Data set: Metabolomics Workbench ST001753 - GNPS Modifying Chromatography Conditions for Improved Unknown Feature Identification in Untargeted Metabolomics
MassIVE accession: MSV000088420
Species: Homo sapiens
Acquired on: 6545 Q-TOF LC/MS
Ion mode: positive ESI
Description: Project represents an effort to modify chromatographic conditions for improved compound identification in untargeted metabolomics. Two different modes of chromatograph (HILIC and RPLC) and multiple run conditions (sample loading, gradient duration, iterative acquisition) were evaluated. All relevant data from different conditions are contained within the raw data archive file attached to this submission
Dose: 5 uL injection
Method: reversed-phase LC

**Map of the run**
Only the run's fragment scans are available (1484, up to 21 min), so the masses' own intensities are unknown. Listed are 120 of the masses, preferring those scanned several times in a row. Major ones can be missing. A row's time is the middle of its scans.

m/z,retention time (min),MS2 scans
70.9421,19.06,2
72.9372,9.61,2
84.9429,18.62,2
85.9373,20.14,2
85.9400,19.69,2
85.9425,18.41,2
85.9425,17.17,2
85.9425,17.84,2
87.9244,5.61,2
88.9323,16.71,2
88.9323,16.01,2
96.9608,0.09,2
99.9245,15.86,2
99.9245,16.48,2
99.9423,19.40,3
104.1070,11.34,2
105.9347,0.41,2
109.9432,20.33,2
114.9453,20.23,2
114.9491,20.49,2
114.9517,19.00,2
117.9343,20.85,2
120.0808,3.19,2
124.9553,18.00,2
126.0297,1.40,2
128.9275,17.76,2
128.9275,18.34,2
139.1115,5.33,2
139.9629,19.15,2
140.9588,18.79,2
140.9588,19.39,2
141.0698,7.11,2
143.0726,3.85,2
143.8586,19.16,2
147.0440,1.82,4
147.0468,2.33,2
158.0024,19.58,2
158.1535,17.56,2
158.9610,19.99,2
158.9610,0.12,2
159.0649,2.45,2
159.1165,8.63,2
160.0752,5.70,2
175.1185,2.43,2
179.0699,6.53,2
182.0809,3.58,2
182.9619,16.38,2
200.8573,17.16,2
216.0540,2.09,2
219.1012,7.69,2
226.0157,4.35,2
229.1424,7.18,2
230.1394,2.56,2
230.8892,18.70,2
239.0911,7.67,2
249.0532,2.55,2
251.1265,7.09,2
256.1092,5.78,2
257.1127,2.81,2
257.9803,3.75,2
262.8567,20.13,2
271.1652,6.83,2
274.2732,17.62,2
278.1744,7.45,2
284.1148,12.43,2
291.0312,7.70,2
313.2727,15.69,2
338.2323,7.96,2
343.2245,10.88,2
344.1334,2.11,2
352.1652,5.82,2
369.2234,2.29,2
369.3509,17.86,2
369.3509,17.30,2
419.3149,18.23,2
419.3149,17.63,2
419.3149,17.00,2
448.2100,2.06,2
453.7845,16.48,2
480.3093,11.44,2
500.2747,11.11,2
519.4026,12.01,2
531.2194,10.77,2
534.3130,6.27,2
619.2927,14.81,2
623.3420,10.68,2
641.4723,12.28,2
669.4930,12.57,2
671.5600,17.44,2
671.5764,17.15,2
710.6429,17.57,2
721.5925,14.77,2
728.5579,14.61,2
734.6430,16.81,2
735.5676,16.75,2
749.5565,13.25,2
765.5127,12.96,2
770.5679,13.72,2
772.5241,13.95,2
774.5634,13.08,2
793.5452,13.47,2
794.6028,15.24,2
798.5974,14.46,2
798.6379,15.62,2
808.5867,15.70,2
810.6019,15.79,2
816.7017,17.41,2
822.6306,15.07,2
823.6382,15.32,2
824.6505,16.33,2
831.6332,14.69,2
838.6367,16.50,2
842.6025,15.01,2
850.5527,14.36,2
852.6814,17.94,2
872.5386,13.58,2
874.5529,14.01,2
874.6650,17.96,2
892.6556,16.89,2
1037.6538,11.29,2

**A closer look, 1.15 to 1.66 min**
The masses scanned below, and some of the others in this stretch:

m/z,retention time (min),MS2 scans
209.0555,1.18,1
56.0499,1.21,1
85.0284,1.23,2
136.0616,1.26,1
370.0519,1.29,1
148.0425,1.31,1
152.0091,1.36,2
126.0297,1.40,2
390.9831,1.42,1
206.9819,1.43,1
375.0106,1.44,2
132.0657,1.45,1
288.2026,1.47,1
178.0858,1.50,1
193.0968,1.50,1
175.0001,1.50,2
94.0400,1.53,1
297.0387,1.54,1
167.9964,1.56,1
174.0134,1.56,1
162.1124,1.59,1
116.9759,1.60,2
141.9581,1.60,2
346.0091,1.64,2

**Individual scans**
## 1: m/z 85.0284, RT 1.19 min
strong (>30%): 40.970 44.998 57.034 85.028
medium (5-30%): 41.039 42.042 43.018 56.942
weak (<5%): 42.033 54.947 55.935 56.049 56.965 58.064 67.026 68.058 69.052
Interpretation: Ion formula C4H5O2+; adduct and structure open. Possibly formed in the source. (p = 0.98).
Peak formulas, by exact mass: 41.039 C3H5+ loss of CO2 | 43.018 C2H3O+ loss of C2H2O | 44.998 CHO2+ loss of C3H4 | 57.034 C3H5O+ loss of CO | 85.028 C4H5O2+ precursor

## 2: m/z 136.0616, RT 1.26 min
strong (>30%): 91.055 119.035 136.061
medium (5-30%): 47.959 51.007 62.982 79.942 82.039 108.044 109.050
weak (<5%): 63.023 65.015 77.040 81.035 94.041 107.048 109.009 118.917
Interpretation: Ion formula C5H6N5+; adduct and structure open. (p = 1.00).
Peak formulas, by exact mass: 82.039 C3H4N3+ loss of C2H2N2 | 119.035 C5H3N4+ loss of NH3 | 136.061 C5H6N5+ precursor

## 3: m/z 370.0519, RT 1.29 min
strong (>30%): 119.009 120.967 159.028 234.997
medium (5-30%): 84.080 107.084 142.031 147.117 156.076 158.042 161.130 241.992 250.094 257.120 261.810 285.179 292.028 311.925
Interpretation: Ion formula C10H14N5NaO7P+; adduct and structure open.

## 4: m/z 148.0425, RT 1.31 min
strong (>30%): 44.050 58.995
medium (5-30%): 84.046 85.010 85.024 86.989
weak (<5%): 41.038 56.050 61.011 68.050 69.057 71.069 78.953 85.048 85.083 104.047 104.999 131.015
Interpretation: Ion formula C5H10NO2S+; adduct and structure open. (p = 1.00). Class: Carboxylic acids and derivatives.
Peak formulas, by exact mass: 44.050 C2H6N+ | 58.995 C2H3S+ loss of C3H7NO2 | 85.010 C4H5S+ loss of CH5NO2 | 86.989 C3H3OS+ loss of C2H7NO

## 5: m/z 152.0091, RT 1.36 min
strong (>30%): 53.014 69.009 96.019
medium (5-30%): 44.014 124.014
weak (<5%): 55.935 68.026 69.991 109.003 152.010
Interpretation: Likely formula C5HN3O3 ([M+H]+, ion C5H2N3O3+). (p = 0.74).
Peak formulas, by exact mass: 53.014 C2HN2+ loss of C3HNO3 | 69.009 C2HN2O+ loss of C3HNO2 | 96.019 C3H2N3O+ loss of C2O2 | 124.014 C4H2N3O2+ loss of CO | 152.010 C5H2N3O3+ precursor

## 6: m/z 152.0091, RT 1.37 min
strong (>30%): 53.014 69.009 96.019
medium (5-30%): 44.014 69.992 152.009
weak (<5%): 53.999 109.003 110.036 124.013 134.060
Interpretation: Likely formula C5HN3O3 ([M+H]+, ion C5H2N3O3+). (p = 0.74).
Peak formulas, by exact mass: 53.014 C2HN2+ loss of C3HNO3 | 69.009 C2HN2O+ loss of C3HNO2 | 69.992 C2NO2+ loss of C3H2N2O | 96.019 C3H2N3O+ loss of C2O2 | 124.013 C4H2N3O2+ loss of CO | 152.009 C5H2N3O3+ precursor

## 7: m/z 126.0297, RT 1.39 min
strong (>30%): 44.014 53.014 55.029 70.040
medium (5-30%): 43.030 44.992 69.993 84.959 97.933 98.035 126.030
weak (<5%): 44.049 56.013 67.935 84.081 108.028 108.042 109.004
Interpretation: Likely formula C4H3N3O2 ([M+H]+, ion C4H4N3O2+). (p = 0.83).
Chance of each structure for C4H3N3O2 [M+H]+: 5-iminopyrimidine-2,4-dione, N=C1C=NC(=O)NC1=O 6% | 4-imino-1H-pyridazine-5,6-dione, N=C1C=NNC(=O)C1=O 5% | none of these 89%
Peak formulas, by exact mass: 44.014 CH2NO+ loss of C3H2N2O | 53.014 C2HN2+ loss of C2H3NO2 | 55.029 C2H3N2+ loss of C2HNO2 | 69.993 C2NO2+ loss of C2H4N2 | 98.035 C3H4N3O+ loss of CO | 109.004 C4HN2O2+ loss of NH3 | 126.030 C4H4N3O2+ precursor

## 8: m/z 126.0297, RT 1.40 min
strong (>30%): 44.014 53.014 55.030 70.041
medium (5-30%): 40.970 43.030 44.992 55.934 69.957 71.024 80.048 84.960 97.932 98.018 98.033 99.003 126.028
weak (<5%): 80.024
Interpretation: Tentative composition C4H4N3O2+. The call may need more than this one scan. (p = 0.84).
Chance of each structure for C4H3N3O2 [M+H]+: 5-iminopyrimidine-2,4-dione, N=C1C=NC(=O)NC1=O 8% | NC1=NC(=O)C(=O)N=C1 (in silico) 3% | none of these 89%
Peak formulas, by exact mass: 44.014 CH2NO+ loss of C3H2N2O | 53.014 C2HN2+ loss of C2H3NO2 | 55.030 C2H3N2+ loss of C2HNO2 | 71.024 C2H3N2O+ loss of C2HNO | 80.024 C3H2N3+ loss of CH2O2 | 126.028 C4H4N3O2+ precursor

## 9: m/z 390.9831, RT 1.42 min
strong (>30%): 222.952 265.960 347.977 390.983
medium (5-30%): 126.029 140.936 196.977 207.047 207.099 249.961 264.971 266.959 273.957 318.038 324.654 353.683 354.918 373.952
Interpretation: Reads as inorganic or metal-containing ion. (p = 0.65)

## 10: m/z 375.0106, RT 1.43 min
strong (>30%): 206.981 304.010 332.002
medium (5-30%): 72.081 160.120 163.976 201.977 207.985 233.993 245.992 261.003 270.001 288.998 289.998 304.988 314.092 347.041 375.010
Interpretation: Fragments with one fitting formula: 72.081 C4H10N+. Tentative formulas, best first: C16H11N2O5S2+ 0.19.

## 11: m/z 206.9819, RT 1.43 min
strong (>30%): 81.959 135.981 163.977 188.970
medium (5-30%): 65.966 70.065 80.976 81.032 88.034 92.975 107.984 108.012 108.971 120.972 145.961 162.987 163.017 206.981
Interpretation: Losses from the precursor: HNCO to 163.977.

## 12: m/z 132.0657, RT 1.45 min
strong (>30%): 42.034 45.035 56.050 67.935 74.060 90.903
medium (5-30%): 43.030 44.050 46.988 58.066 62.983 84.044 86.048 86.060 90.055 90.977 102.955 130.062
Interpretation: Ion formula C5H10NO3+; adduct and structure open. This scan alone may not settle the call.

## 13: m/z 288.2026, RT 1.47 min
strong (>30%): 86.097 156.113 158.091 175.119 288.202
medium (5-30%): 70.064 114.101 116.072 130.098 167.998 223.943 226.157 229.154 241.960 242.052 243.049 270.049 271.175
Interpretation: Tentatively isoleucylarginine, CCC(C)C(N)C(=O)NC(CCCN=C(N)N)C(=O)O or a related isomer (C12H25N5O3, [M+H]+). (p = 0.58).
Chance of each structure for C12H25N5O3 [M+H]+: isoleucylarginine, CCC(C)C(N)C(=O)NC(CCCN=C(N)N)C(=O)O 22% | LR dipeptide, CC(C)CC(N)C(=O)NC(CCCN=C(N)N)C(=O)O 18% | none of these 60%
Peak formulas, by exact mass: 70.064 C4H8N+ | 86.097 C5H12N+ | 130.098 C5H12N3O+ | 156.113 C7H14N3O+ | 175.119 C6H15N4O2+ | 229.154 C11H21N2O3+ loss of CH5N3 | 271.175 C12H23N4O3+ loss of NH3 | 288.202 C12H26N5O3+ precursor

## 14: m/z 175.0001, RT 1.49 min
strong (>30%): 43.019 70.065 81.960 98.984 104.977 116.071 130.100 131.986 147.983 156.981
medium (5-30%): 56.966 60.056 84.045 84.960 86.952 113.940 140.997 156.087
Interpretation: No confident match or formula.

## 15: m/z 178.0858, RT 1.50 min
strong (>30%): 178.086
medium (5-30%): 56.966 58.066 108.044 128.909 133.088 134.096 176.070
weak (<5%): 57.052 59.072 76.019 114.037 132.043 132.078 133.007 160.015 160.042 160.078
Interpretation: Likely formula C10H11NO2 ([M+H]+, ion C10H12NO2+). (p = 0.95).
Chance of each structure for C10H11NO2 [M+H]+: 2-(5-cyclopropyl-3-pyridinyl)acetic acid, O=C(O)Cc1cncc(C2CC2)c1 8% | CC=Cc1ccc(CC(=O)O)cn1 (in silico) 6% | none of these 86%
Peak formulas, by exact mass: 58.066 C3H8N+ | 108.044 C6H6NO+ loss of C4H6O | 132.043 C8H6NO+ loss of C2H6O | 134.096 C9H12N+ loss of CO2 | 178.086 C10H12NO2+ precursor

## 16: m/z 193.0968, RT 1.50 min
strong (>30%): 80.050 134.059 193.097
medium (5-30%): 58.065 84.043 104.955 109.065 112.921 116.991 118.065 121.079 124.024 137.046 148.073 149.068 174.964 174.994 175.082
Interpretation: Tentative composition C10H13N2O2+. The call may need more than this one scan. (p = 0.72).
Peak formulas, by exact mass: 58.065 C3H8N+ | 80.050 C5H6N+ | 109.065 C7H9O+ loss of C3H4N2O | 118.065 C8H8N+ loss of C2H5NO2 | 134.059 C8H8NO+ loss of C2H5NO | 193.097 C10H13N2O2+ precursor

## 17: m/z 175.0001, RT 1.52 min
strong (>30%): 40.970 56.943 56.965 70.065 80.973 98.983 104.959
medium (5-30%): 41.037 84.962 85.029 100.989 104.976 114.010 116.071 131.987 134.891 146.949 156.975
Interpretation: Reads as inorganic or metal-containing ion. (p = 0.65)

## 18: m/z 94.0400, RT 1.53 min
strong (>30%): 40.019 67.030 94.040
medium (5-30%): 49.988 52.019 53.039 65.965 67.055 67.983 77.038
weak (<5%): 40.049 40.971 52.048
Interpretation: Likely formula C4H3N3 ([M+H]+, ion C4H4N3+). (p = 0.91).
Peak formulas, by exact mass: 40.019 C2H2N+ loss of C2H2N2 | 52.019 C3H2N+ loss of CH2N2 | 67.030 C3H3N2+ loss of HCN | 94.040 C4H4N3+ precursor

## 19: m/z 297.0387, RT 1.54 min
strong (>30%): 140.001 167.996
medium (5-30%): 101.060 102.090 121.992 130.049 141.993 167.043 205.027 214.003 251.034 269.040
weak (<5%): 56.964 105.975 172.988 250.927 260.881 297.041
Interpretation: Losses from the precursor: CH2O2 to 251.034, C5H7NO3 to 167.996. Fragments with one fitting formula: 130.049 C5H8NO3+, 101.060 C5H9O2+. Tentative formulas, best first: C8H13N2O8S+ 0.44.

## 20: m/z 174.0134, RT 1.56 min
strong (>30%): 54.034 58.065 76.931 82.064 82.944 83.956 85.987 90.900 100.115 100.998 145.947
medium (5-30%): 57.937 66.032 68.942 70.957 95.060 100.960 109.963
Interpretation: Unknown.

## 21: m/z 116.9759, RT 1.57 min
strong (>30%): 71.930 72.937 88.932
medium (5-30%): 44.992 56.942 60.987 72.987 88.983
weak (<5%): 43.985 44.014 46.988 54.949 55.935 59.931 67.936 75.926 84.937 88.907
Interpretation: Reads as inorganic or metal-containing ion. (p = 0.80)

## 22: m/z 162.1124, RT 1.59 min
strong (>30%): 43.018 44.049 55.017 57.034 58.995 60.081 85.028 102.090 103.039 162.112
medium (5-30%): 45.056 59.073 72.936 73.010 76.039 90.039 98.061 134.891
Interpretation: Ion formula C7H16NO3+; adduct and structure open. (p = 1.00).
Peak formulas, by exact mass: 43.018 C2H3O+ | 44.049 C2H6N+ | 55.017 C3H3O+ | 57.034 C3H5O+ | 60.081 C3H10N+ | 76.039 C2H6NO2+ loss of C5H10O | 85.028 C4H5O2+ | 103.039 C4H7O3+ loss of C3H9N | 162.112 C7H16NO3+ precursor

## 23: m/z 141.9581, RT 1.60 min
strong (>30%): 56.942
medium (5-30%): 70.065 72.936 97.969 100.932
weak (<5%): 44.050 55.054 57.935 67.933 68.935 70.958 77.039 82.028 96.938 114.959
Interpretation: Reads as inorganic or metal-containing ion. (p = 0.80)

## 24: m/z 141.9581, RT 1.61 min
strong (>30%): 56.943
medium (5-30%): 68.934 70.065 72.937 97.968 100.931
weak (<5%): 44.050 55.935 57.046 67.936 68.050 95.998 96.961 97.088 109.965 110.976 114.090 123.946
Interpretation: Reads as inorganic or metal-containing ion. (p = 0.80)

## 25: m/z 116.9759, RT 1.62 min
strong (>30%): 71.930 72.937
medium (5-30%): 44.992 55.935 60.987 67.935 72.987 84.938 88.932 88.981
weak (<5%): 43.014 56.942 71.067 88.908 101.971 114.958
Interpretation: Reads as inorganic or metal-containing ion. (p = 0.80)

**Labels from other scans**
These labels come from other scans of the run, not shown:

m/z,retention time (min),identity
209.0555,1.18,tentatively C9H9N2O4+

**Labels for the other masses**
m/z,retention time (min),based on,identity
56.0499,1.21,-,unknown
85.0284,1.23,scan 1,probably C4H5O2+
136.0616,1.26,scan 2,C5H6N5+
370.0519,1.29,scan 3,probably C10H14N5NaO7P+
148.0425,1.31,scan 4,C5H10NO2S+
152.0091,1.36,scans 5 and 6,probably C5HN3O3 [M+H]+
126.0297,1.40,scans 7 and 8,probably C4H3N3O2 [M+H]+
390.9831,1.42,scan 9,probably an inorganic or metal-containing ion
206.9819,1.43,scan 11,unknown
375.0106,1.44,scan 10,unknown
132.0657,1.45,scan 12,probably C5H10NO3+
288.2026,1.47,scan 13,"tentatively isoleucylarginine or an isomer, C12H25N5O3 [M+H]+"
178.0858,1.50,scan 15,probably C10H11NO2 [M+H]+
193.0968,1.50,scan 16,tentatively C10H13N2O2+
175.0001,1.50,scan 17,probably an inorganic or metal-containing ion
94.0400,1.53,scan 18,probably C4H3N3 [M+H]+
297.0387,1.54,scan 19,unknown
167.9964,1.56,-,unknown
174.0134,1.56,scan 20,unknown
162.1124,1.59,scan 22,C7H16NO3+
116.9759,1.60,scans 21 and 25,probably an inorganic or metal-containing ion
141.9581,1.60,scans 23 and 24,probably an inorganic or metal-containing ion
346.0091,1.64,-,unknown